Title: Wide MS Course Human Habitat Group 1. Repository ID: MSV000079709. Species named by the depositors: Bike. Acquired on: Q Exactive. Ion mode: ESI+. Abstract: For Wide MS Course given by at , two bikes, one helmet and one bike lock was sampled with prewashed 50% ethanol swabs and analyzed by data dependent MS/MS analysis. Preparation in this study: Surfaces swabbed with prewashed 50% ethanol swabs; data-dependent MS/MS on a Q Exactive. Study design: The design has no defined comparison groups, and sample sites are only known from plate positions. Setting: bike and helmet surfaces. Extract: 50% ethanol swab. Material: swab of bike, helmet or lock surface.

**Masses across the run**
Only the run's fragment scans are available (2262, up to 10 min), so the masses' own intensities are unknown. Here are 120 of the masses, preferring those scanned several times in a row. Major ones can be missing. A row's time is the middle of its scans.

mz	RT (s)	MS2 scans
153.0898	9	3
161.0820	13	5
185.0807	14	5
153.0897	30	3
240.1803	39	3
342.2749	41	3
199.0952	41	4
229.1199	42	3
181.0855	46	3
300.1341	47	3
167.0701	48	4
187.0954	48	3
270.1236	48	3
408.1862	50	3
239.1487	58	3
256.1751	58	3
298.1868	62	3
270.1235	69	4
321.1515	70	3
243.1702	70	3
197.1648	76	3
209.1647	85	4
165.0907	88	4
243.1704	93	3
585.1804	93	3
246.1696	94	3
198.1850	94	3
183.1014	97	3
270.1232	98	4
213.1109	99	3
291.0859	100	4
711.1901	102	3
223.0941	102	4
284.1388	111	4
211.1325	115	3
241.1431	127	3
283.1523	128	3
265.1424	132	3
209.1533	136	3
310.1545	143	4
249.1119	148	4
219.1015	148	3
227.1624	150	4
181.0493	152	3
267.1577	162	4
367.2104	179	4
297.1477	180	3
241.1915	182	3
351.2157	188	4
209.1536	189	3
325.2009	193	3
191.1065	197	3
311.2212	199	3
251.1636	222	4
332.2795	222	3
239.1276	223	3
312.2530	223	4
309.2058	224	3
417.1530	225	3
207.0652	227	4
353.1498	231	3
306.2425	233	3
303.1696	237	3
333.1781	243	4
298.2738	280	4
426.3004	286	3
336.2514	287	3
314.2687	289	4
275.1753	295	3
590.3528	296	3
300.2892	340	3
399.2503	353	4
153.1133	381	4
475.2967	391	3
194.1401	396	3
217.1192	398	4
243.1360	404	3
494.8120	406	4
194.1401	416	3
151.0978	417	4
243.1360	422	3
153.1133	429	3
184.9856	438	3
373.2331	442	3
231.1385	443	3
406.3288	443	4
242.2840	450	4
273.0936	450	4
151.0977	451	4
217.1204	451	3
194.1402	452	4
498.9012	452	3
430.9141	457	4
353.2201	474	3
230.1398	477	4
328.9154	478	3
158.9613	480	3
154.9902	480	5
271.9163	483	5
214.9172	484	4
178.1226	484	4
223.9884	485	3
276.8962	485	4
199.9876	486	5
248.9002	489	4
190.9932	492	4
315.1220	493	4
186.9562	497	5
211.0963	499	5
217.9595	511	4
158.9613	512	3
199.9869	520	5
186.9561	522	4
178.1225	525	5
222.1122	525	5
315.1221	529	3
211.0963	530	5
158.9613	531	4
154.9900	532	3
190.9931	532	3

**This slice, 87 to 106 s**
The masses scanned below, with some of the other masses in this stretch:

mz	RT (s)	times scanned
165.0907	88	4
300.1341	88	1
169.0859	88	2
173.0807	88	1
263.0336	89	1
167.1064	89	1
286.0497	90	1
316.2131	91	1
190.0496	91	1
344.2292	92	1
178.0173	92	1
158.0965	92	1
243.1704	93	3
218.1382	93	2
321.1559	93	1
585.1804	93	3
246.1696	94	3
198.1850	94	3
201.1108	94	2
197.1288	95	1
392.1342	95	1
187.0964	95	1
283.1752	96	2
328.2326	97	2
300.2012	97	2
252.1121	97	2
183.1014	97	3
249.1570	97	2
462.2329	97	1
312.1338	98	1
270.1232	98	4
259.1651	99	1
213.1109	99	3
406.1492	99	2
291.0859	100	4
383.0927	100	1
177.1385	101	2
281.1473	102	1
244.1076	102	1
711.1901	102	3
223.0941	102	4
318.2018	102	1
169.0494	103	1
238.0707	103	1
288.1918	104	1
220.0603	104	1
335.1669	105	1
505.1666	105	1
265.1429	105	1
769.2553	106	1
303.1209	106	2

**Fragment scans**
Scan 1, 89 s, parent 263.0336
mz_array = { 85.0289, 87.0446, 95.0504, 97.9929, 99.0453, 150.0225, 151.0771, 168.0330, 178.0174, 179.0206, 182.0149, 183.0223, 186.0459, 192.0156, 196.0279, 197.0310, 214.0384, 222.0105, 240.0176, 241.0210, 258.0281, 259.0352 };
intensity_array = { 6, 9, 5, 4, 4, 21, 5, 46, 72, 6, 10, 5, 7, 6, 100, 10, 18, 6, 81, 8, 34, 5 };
Small ions: 87.0446 C4H7O2+, 85.0289 C4H5O2+.

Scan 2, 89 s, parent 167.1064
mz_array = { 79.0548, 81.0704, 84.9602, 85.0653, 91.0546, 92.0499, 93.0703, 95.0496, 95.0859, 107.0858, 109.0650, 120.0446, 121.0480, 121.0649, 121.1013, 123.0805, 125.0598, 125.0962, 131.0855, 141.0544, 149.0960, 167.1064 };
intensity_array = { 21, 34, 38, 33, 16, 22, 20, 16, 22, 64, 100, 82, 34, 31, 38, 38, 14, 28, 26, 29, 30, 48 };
Ion C10H15O2+, likely [M+H]+ of C10H14O2; structure open. Confidence 0.79.
Peak assignments:
  m/z 79.0548 C6H7+
  m/z 81.0704 C6H9+
  m/z 85.0653 C5H9O+
  m/z 91.0546 C7H7+
  m/z 93.0703 C7H9+
  m/z 95.0496 C6H7O+
  m/z 95.0859 C7H11+
  m/z 107.0858 C8H11+
  m/z 109.0650 C7H9O+
  m/z 121.0649 C8H9O+
  m/z 121.1013 C9H13+
  m/z 123.0805 C8H11O+
  m/z 125.0598 C7H9O2+
  m/z 125.0962 C8H13O+
  m/z 131.0855 C10H11+
  m/z 149.0960 C10H13O+
  m/z 167.1064 C10H15O2+ precursor

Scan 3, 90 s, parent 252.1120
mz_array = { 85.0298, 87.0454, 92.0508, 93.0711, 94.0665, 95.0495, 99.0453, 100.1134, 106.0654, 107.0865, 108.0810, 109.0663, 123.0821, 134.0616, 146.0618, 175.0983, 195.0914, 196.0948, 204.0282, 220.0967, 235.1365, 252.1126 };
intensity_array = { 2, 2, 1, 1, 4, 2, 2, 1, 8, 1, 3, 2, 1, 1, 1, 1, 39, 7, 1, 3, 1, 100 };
Small ions: 108.0810 C7H10N+, 106.0654 C7H8N+, 95.0495 C6H7O+.

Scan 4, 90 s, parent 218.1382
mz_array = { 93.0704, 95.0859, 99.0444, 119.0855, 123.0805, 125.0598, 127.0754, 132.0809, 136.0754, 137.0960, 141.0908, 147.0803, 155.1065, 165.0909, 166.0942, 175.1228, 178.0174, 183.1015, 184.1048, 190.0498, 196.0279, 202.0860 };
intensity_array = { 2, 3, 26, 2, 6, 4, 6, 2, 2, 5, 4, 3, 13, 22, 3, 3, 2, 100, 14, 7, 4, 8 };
Ion C10H20NO4+, likely [M+NH4]+ of C10H16O4; structure open. Confidence 0.98.
Peak assignments:
  m/z 99.0444 C5H7O2+
  m/z 123.0805 C8H11O+
  m/z 127.0754 C7H11O2+
  m/z 137.0960 C9H13O+
  m/z 155.1065 C9H15O2+
  m/z 165.0909 C10H13O2+
  m/z 183.1015 C10H15O3+
Candidates for C10H16O4 [M+NH4]+, with the chance of each:
  6,9-dioxo-decanoic acid, CC(=O)CCC(=O)CCCCC(=O)O (18%)
  none of these (82%)

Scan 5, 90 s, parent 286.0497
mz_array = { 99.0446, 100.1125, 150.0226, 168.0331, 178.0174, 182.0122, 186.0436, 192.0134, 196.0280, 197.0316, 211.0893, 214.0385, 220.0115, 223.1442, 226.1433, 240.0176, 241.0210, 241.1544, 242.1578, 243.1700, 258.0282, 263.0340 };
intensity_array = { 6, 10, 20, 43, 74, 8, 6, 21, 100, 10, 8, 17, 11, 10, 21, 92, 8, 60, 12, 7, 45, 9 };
Small ions: 99.0446 C5H7O2+.

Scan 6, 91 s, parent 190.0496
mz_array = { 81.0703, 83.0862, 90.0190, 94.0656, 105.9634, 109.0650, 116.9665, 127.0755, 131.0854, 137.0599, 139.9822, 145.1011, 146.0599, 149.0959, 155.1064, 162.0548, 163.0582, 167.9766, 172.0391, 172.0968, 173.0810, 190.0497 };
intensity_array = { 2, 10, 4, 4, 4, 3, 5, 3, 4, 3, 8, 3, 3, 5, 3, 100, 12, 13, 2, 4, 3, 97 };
Best ion formula, uncertain: C10H8NO3+. A better scan would help confirm this. Confidence 0.84.
Peak assignments:
  m/z 90.0190 C2H4NO3+
  m/z 162.0548 C9H8NO2+
  m/z 190.0497 C10H8NO3+ precursor
Candidates for C10H7NO3 [M+H]+, with the chance of each:
  Kynurenic acid, O=C(O)c1cc(=O)c2ccccc2[nH]1 (25%)
  none of these (75%)

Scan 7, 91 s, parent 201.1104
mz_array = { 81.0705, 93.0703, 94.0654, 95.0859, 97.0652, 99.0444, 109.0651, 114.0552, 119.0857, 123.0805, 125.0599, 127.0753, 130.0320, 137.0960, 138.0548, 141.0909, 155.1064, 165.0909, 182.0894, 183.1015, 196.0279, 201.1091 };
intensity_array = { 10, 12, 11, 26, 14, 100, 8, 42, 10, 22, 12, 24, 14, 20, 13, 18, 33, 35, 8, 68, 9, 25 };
Best ion formula, uncertain: C8H18NaO4+. May be an in-source fragment.

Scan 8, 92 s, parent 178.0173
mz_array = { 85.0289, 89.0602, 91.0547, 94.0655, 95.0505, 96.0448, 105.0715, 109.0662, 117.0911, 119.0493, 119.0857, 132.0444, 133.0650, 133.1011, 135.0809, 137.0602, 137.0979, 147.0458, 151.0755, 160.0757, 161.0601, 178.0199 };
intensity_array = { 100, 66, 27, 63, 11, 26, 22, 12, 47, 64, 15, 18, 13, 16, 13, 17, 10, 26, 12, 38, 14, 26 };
Small ions: 96.0448 C5H6NO+, 85.0289 C4H5O2+.

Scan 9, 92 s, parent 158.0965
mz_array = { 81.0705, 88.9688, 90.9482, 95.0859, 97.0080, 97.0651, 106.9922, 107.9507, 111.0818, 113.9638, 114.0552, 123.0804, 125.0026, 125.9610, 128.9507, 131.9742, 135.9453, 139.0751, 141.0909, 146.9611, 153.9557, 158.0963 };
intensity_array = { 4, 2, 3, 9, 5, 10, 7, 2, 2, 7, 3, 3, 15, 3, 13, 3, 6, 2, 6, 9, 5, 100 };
Best ion formula, uncertain: C11H12N+. The call may need more than this one scan.

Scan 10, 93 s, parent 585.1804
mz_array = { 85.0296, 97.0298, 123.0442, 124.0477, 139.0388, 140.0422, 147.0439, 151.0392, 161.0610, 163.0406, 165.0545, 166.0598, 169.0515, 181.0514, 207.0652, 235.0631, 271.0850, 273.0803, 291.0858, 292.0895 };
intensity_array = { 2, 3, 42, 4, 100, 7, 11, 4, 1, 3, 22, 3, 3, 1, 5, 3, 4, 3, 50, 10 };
The ion is C26H33O15+. Confidence 1.00.
Peak assignments:
  m/z 123.0442 C7H7O2+
  m/z 139.0388 C7H7O3+
  m/z 147.0439 C9H7O2+
  m/z 165.0545 C9H9O3+
  m/z 207.0652 C11H11O4+
  m/z 291.0858 C15H15O6+

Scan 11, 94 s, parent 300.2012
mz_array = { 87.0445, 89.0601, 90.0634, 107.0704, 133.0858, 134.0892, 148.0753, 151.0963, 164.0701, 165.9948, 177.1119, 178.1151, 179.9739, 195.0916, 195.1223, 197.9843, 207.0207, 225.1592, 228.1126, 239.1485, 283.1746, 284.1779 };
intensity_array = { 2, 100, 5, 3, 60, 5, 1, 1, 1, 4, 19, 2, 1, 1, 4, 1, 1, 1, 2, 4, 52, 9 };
Best structure, with high confidence: Hexaethylene glycol, OCCOCCOCCOCCOCCOCCO (C12H26O7, [M+NH4]+). Confidence 0.93. Class: Organooxygen compounds.
Peak assignments:
  m/z 89.0601 C4H9O2+ (*CCOCCO)
  m/z 133.0858 C6H13O3+ (*CCOCCOCCO)
  m/z 283.1746 C12H27O7+
Candidates for C12H26O7 [M+NH4]+, with the chance of each:
  Hexaethylene glycol, OCCOCCOCCOCCOCCOCCO (93%)
  none of these (7%)

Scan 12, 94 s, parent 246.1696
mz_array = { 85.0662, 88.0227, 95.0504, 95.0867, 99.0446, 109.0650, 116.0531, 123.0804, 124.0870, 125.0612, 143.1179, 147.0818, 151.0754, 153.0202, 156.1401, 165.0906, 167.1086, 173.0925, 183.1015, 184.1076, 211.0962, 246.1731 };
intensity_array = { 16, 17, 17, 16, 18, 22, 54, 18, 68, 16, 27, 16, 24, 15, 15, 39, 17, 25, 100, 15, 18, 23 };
The ion is C12H24NO4+.

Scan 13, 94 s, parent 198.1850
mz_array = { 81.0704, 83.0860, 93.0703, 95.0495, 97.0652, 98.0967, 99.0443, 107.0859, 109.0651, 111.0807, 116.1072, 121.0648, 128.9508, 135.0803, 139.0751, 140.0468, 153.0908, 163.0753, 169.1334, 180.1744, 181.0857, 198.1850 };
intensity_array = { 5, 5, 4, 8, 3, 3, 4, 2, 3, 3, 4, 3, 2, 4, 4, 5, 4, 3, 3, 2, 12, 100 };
Ion C12H24NO+, likely [M+H]+ of C12H23NO; structure open.

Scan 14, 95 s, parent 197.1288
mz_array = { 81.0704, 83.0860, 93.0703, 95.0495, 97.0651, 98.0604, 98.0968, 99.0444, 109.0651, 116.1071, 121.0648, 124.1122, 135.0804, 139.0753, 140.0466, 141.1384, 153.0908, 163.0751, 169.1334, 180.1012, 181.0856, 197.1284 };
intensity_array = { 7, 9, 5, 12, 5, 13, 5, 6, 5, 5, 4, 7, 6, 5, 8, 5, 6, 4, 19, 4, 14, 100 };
Best ion formula, uncertain: C10H17N2O2+. Confidence 0.83.
Peak assignments:
  m/z 81.0704 C6H9+
  m/z 83.0860 C6H11+
  m/z 93.0703 C7H9+
  m/z 95.0495 C6H7O+
  m/z 97.0651 C6H9O+
  m/z 98.0604 C5H8NO+
  m/z 98.0968 C6H12N+
  m/z 99.0444 C5H7O2+
  m/z 109.0651 C7H9O+
  m/z 116.1071 C6H14NO+
  m/z 121.0648 C8H9O+
  m/z 124.1122 C8H14N+
  m/z 135.0804 C9H11O+
  m/z 139.0753 C8H11O2+
  m/z 141.1384 C8H17N2+
  m/z 153.0908 C9H13O2+
  m/z 169.1334 C9H17N2O+
  m/z 180.1012 C10H14NO2+
  m/z 197.1284 C10H17N2O2+ precursor

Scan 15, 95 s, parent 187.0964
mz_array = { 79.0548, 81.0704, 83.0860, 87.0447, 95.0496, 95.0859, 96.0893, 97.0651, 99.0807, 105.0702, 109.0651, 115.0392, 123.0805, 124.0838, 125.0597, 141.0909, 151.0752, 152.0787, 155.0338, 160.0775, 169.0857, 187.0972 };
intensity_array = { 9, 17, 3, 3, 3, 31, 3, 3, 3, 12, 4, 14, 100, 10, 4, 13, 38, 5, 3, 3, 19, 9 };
The ion is C9H15O4+. Confidence 1.00.
Peak assignments:
  m/z 79.0548 C6H7+
  m/z 81.0704 C6H9+
  m/z 95.0859 C7H11+
  m/z 105.0702 C8H9+
  m/z 115.0392 C5H7O3+
  m/z 123.0805 C8H11O+
  m/z 141.0909 C8H13O2+
  m/z 151.0752 C9H11O2+
  m/z 169.0857 C9H13O3+
  m/z 187.0972 C9H15O4+ precursor

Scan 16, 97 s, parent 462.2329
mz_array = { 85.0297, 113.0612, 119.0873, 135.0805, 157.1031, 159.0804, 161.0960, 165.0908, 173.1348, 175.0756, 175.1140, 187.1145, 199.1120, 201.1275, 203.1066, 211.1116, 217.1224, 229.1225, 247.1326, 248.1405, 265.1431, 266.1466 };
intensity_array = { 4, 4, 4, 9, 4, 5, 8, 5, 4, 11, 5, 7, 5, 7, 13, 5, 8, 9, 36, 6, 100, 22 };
Ion C21H36NO10+, likely [M+NH4]+ of C21H32O10; structure open. Confidence 0.99.
Peak assignments:
  m/z 135.0805 C9H11O+
  m/z 159.0804 C11H11O+
  m/z 161.0960 C11H13O+
  m/z 165.0908 C10H13O2+
  m/z 175.0756 C11H11O2+
  m/z 199.1120 C14H15O+
  m/z 201.1275 C14H17O+
  m/z 203.1066 C13H15O2+
  m/z 211.1116 C15H15O+
  m/z 217.1224 C14H17O2+
  m/z 229.1225 C15H17O2+
  m/z 247.1326 C15H19O3+
  m/z 265.1431 C15H21O4+
Candidates for C21H32O10 [M+NH4]+, with the chance of each:
  dihydrophaseic acid 4-O-glucoside, CC(C=CC1(O)C2(C)COC1(C)CC(OC1OC(CO)C(O)C(O)C1O)C2)=CC(=O)O (28%)
  CC1C2(OC3OC(CO)C(O)C(O)C3O)CC34CC(=O)OC3(CC(O)C4C)C1(C)CO2 (5%)
  none of these (67%)

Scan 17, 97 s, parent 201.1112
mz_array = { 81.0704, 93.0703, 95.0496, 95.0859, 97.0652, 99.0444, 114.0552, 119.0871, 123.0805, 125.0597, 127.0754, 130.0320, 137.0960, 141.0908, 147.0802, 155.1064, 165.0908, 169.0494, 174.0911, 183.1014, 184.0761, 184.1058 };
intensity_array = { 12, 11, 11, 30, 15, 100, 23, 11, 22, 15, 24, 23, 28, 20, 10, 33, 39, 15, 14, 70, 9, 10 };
Ion C10H17O4+, likely [M+H]+ of C10H16O4; structure open. Confidence 0.89.
Peak assignments:
  m/z 81.0704 C6H9+
  m/z 93.0703 C7H9+
  m/z 95.0496 C6H7O+
  m/z 95.0859 C7H11+
  m/z 97.0652 C6H9O+
  m/z 99.0444 C5H7O2+
  m/z 123.0805 C8H11O+
  m/z 125.0597 C7H9O2+
  m/z 127.0754 C7H11O2+
  m/z 137.0960 C9H13O+
  m/z 141.0908 C8H13O2+
  m/z 147.0802 C10H11O+
  m/z 155.1064 C9H15O2+
  m/z 165.0908 C10H13O2+
  m/z 183.1014 C10H15O3+
Candidates for C10H16O4 [M+H]+, with the chance of each:
  6,9-dioxo-decanoic acid, CC(=O)CCC(=O)CCCCC(=O)O (31%)
  none of these (69%)

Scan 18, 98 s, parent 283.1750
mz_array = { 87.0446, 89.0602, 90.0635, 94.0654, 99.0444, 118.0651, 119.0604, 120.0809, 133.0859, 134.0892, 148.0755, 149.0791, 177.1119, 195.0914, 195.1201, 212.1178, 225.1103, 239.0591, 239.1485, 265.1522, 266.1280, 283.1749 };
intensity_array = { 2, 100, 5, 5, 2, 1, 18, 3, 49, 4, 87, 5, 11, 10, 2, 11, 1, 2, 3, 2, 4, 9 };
Comes out with scan 11, and the two masses fit one molecule, C12H26O7, as [M+NH4]+ there and [M+H]+ here. [M+H]+ of C12H26O7, probably Hexaethylene glycol, OCCOCCOCCOCCOCCOCCO. A better scan would help confirm this. Confidence 0.81.
Peak assignments:
  m/z 89.0602 C4H9O2+ (*CCOCCO)
  m/z 133.0859 C6H13O3+ (*CCOCCOCCO)
  m/z 177.1119 C8H17O4+ (*CCOCCOCCOCCO)
  m/z 283.1749 C12H27O7+ precursor
Candidates for C12H26O7 [M+H]+, with the chance of each:
  Hexaethylene glycol, OCCOCCOCCOCCOCCOCCO (81%)
  none of these (19%)

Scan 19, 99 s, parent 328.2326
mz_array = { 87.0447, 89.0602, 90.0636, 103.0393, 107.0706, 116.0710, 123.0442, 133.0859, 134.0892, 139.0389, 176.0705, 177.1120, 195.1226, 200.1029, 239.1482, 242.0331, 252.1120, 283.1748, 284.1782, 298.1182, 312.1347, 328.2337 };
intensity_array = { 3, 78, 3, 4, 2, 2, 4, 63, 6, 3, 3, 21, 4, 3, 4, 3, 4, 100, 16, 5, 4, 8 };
Tentatively CCOCCOCCOCCOCCOCCOCCO (C14H30O7, [M+NH4]+). Confidence 0.61.
Peak assignments:
  m/z 89.0602 C4H9O2+
  m/z 103.0393 C4H7O3+
  m/z 133.0859 C6H13O3+
  m/z 177.1120 C8H17O4+
  m/z 195.1226 C8H19O5+
  m/z 239.1482 C10H23O6+
  m/z 283.1748 C12H27O7+
  m/z 328.2337 C14H34NO7+ precursor
Candidates for C14H30O7 [M+NH4]+, with the chance of each:
  CCOCCOCCOCCOCCOCCOCCO (61%)
  none of these (39%)

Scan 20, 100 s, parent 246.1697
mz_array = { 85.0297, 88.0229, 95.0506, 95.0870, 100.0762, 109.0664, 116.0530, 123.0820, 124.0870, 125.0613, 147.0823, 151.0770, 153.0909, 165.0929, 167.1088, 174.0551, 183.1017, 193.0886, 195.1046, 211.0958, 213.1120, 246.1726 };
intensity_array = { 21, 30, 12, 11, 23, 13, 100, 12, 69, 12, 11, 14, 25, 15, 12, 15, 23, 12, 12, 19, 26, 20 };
Best ion formula, uncertain: C12H24NO4+.

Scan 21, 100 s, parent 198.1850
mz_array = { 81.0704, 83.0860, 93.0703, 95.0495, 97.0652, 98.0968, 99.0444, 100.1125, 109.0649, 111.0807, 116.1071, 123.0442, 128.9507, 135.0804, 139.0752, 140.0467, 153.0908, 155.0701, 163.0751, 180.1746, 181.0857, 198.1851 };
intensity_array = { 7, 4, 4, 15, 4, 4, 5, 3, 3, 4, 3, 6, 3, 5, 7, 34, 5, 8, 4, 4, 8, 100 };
Ion C12H24NO+, likely [M+H]+ of C12H23NO; structure open.

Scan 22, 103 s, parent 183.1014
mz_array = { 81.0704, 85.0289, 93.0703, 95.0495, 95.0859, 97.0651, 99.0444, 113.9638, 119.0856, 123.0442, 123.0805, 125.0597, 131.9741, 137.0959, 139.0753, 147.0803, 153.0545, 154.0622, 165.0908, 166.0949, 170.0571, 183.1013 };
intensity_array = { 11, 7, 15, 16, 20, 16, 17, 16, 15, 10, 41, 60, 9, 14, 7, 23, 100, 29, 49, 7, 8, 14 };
This mass peaks at the same time as that of scan 4, and the two masses fit one molecule, C10H16O4, as [M+NH4]+ there and [M+H-H2O]+ here. That would make the ion C10H15O3+.
Peak assignments:
  m/z 81.0704 C6H9+
  m/z 85.0289 C4H5O2+
  m/z 93.0703 C7H9+
  m/z 95.0495 C6H7O+
  m/z 95.0859 C7H11+
  m/z 97.0651 C6H9O+
  m/z 99.0444 C5H7O2+
  m/z 119.0856 C9H11+
  m/z 123.0442 C7H7O2+
  m/z 123.0805 C8H11O+
  m/z 125.0597 C7H9O2+
  m/z 137.0959 C9H13O+
  m/z 139.0753 C8H11O2+
  m/z 147.0803 C10H11O+
  m/z 153.0545 C8H9O3+
  m/z 154.0622 C8H10O3+•
  m/z 165.0908 C10H13O2+
  m/z 183.1013 C10H15O3+ precursor

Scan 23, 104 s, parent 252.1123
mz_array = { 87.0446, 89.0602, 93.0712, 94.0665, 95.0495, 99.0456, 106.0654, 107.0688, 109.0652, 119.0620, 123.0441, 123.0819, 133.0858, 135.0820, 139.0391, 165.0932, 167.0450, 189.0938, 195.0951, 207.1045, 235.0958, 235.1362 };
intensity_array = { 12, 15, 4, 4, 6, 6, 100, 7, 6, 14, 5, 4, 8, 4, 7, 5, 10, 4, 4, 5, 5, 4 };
Small ions: 133.0858 C6H13O3+, 109.0652 C7H9O+, 106.0654 C7H8N+, 95.0495 C6H7O+, 89.0602 C4H9O2+, 87.0446 C4H7O2+. Tentative formulas, best first: C15H14N3O+ 0.11.

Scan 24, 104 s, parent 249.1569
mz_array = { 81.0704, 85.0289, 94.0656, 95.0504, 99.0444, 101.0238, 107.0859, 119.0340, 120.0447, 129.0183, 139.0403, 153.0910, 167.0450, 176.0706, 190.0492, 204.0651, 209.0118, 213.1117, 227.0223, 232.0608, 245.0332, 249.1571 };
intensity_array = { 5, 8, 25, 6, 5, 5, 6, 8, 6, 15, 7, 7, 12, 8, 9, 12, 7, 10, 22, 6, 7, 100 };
Best ion formula, uncertain: C12H22N2NaO2+. Another ion of the same compound would help confirm this.

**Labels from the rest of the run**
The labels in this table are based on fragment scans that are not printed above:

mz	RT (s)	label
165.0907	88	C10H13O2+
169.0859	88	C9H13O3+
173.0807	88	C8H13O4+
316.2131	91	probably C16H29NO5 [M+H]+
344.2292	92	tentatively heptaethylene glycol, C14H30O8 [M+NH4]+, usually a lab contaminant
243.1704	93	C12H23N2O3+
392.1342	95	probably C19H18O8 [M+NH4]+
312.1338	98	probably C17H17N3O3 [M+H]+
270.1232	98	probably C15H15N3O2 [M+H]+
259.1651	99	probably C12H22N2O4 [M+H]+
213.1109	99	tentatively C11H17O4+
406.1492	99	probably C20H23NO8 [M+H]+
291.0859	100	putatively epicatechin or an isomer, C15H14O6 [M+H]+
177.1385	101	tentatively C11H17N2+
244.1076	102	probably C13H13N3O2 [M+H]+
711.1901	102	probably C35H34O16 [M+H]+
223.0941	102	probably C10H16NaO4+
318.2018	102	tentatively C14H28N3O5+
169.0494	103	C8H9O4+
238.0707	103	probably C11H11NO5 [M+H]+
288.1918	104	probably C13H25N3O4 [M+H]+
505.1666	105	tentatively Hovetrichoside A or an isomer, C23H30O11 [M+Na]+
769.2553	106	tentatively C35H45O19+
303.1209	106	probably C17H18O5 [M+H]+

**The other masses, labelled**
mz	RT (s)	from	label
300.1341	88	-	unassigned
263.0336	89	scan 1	unassigned
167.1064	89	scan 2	probably C10H14O2 [M+H]+
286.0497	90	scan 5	unassigned
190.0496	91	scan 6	tentatively C10H8NO3+
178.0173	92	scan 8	unassigned
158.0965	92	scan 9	tentatively C11H12N+
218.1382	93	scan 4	probably C10H16O4 [M+NH4]+
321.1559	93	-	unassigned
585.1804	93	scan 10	C26H33O15+
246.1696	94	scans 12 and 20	probably C12H24NO4+
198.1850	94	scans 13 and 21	probably C12H23NO [M+H]+
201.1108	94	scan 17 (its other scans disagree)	probably C10H16O4 [M+H]+
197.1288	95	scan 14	tentatively C10H17N2O2+
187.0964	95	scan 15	C9H15O4+
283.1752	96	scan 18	likely Hexaethylene glycol, C12H26O7 [M+H]+, usually a lab contaminant
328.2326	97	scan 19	tentatively CCOCCOCCOCCOCCOCCOCCO, C14H30O7 [M+NH4]+, usually a lab contaminant
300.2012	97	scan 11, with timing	probably [M+NH4]+ of the molecule that gives 283.1752 (likely Hexaethylene glycol), usually a lab contaminant
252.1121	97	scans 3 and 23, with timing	probably [M+H-H2O]+ of the molecule that gives 270.1232 (C15H15N3O2)
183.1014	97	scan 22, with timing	probably [M+H-H2O]+ of the molecule that gives 218.1382 (C10H16O4)
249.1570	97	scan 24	tentatively C12H22N2NaO2+
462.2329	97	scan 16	probably C21H32O10 [M+NH4]+
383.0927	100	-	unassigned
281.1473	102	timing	probably [M+Na]+ of the molecule that gives 259.1651 (C12H22N2O4)
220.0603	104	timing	probably [M+H-H2O]+ of the molecule that gives 238.0707 (C11H11NO5)
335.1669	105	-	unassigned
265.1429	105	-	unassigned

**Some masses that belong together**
- At 93 s, 2 masses probably come from one molecule, C10H16O4: 218.1382 [M+NH4]+ and 183.1014 [M+H-H2O]+.
- At 96 s, 2 masses probably come from one molecule, likely Hexaethylene glycol (C12H26O7), usually a lab contaminant: 283.1752 [M+H]+ and 300.2012 [M+NH4]+.
- At 98 s, 2 masses probably come from one molecule, C15H15N3O2: 270.1232 [M+H]+ and 252.1121 [M+H-H2O]+.
- At 99 s, 2 masses probably come from one molecule, C12H22N2O4: 259.1651 [M+H]+ and 281.1473 [M+Na]+.
- At 103 s, 2 masses probably come from one molecule, C11H11NO5: 238.0707 [M+H]+ and 220.0603 [M+H-H2O]+.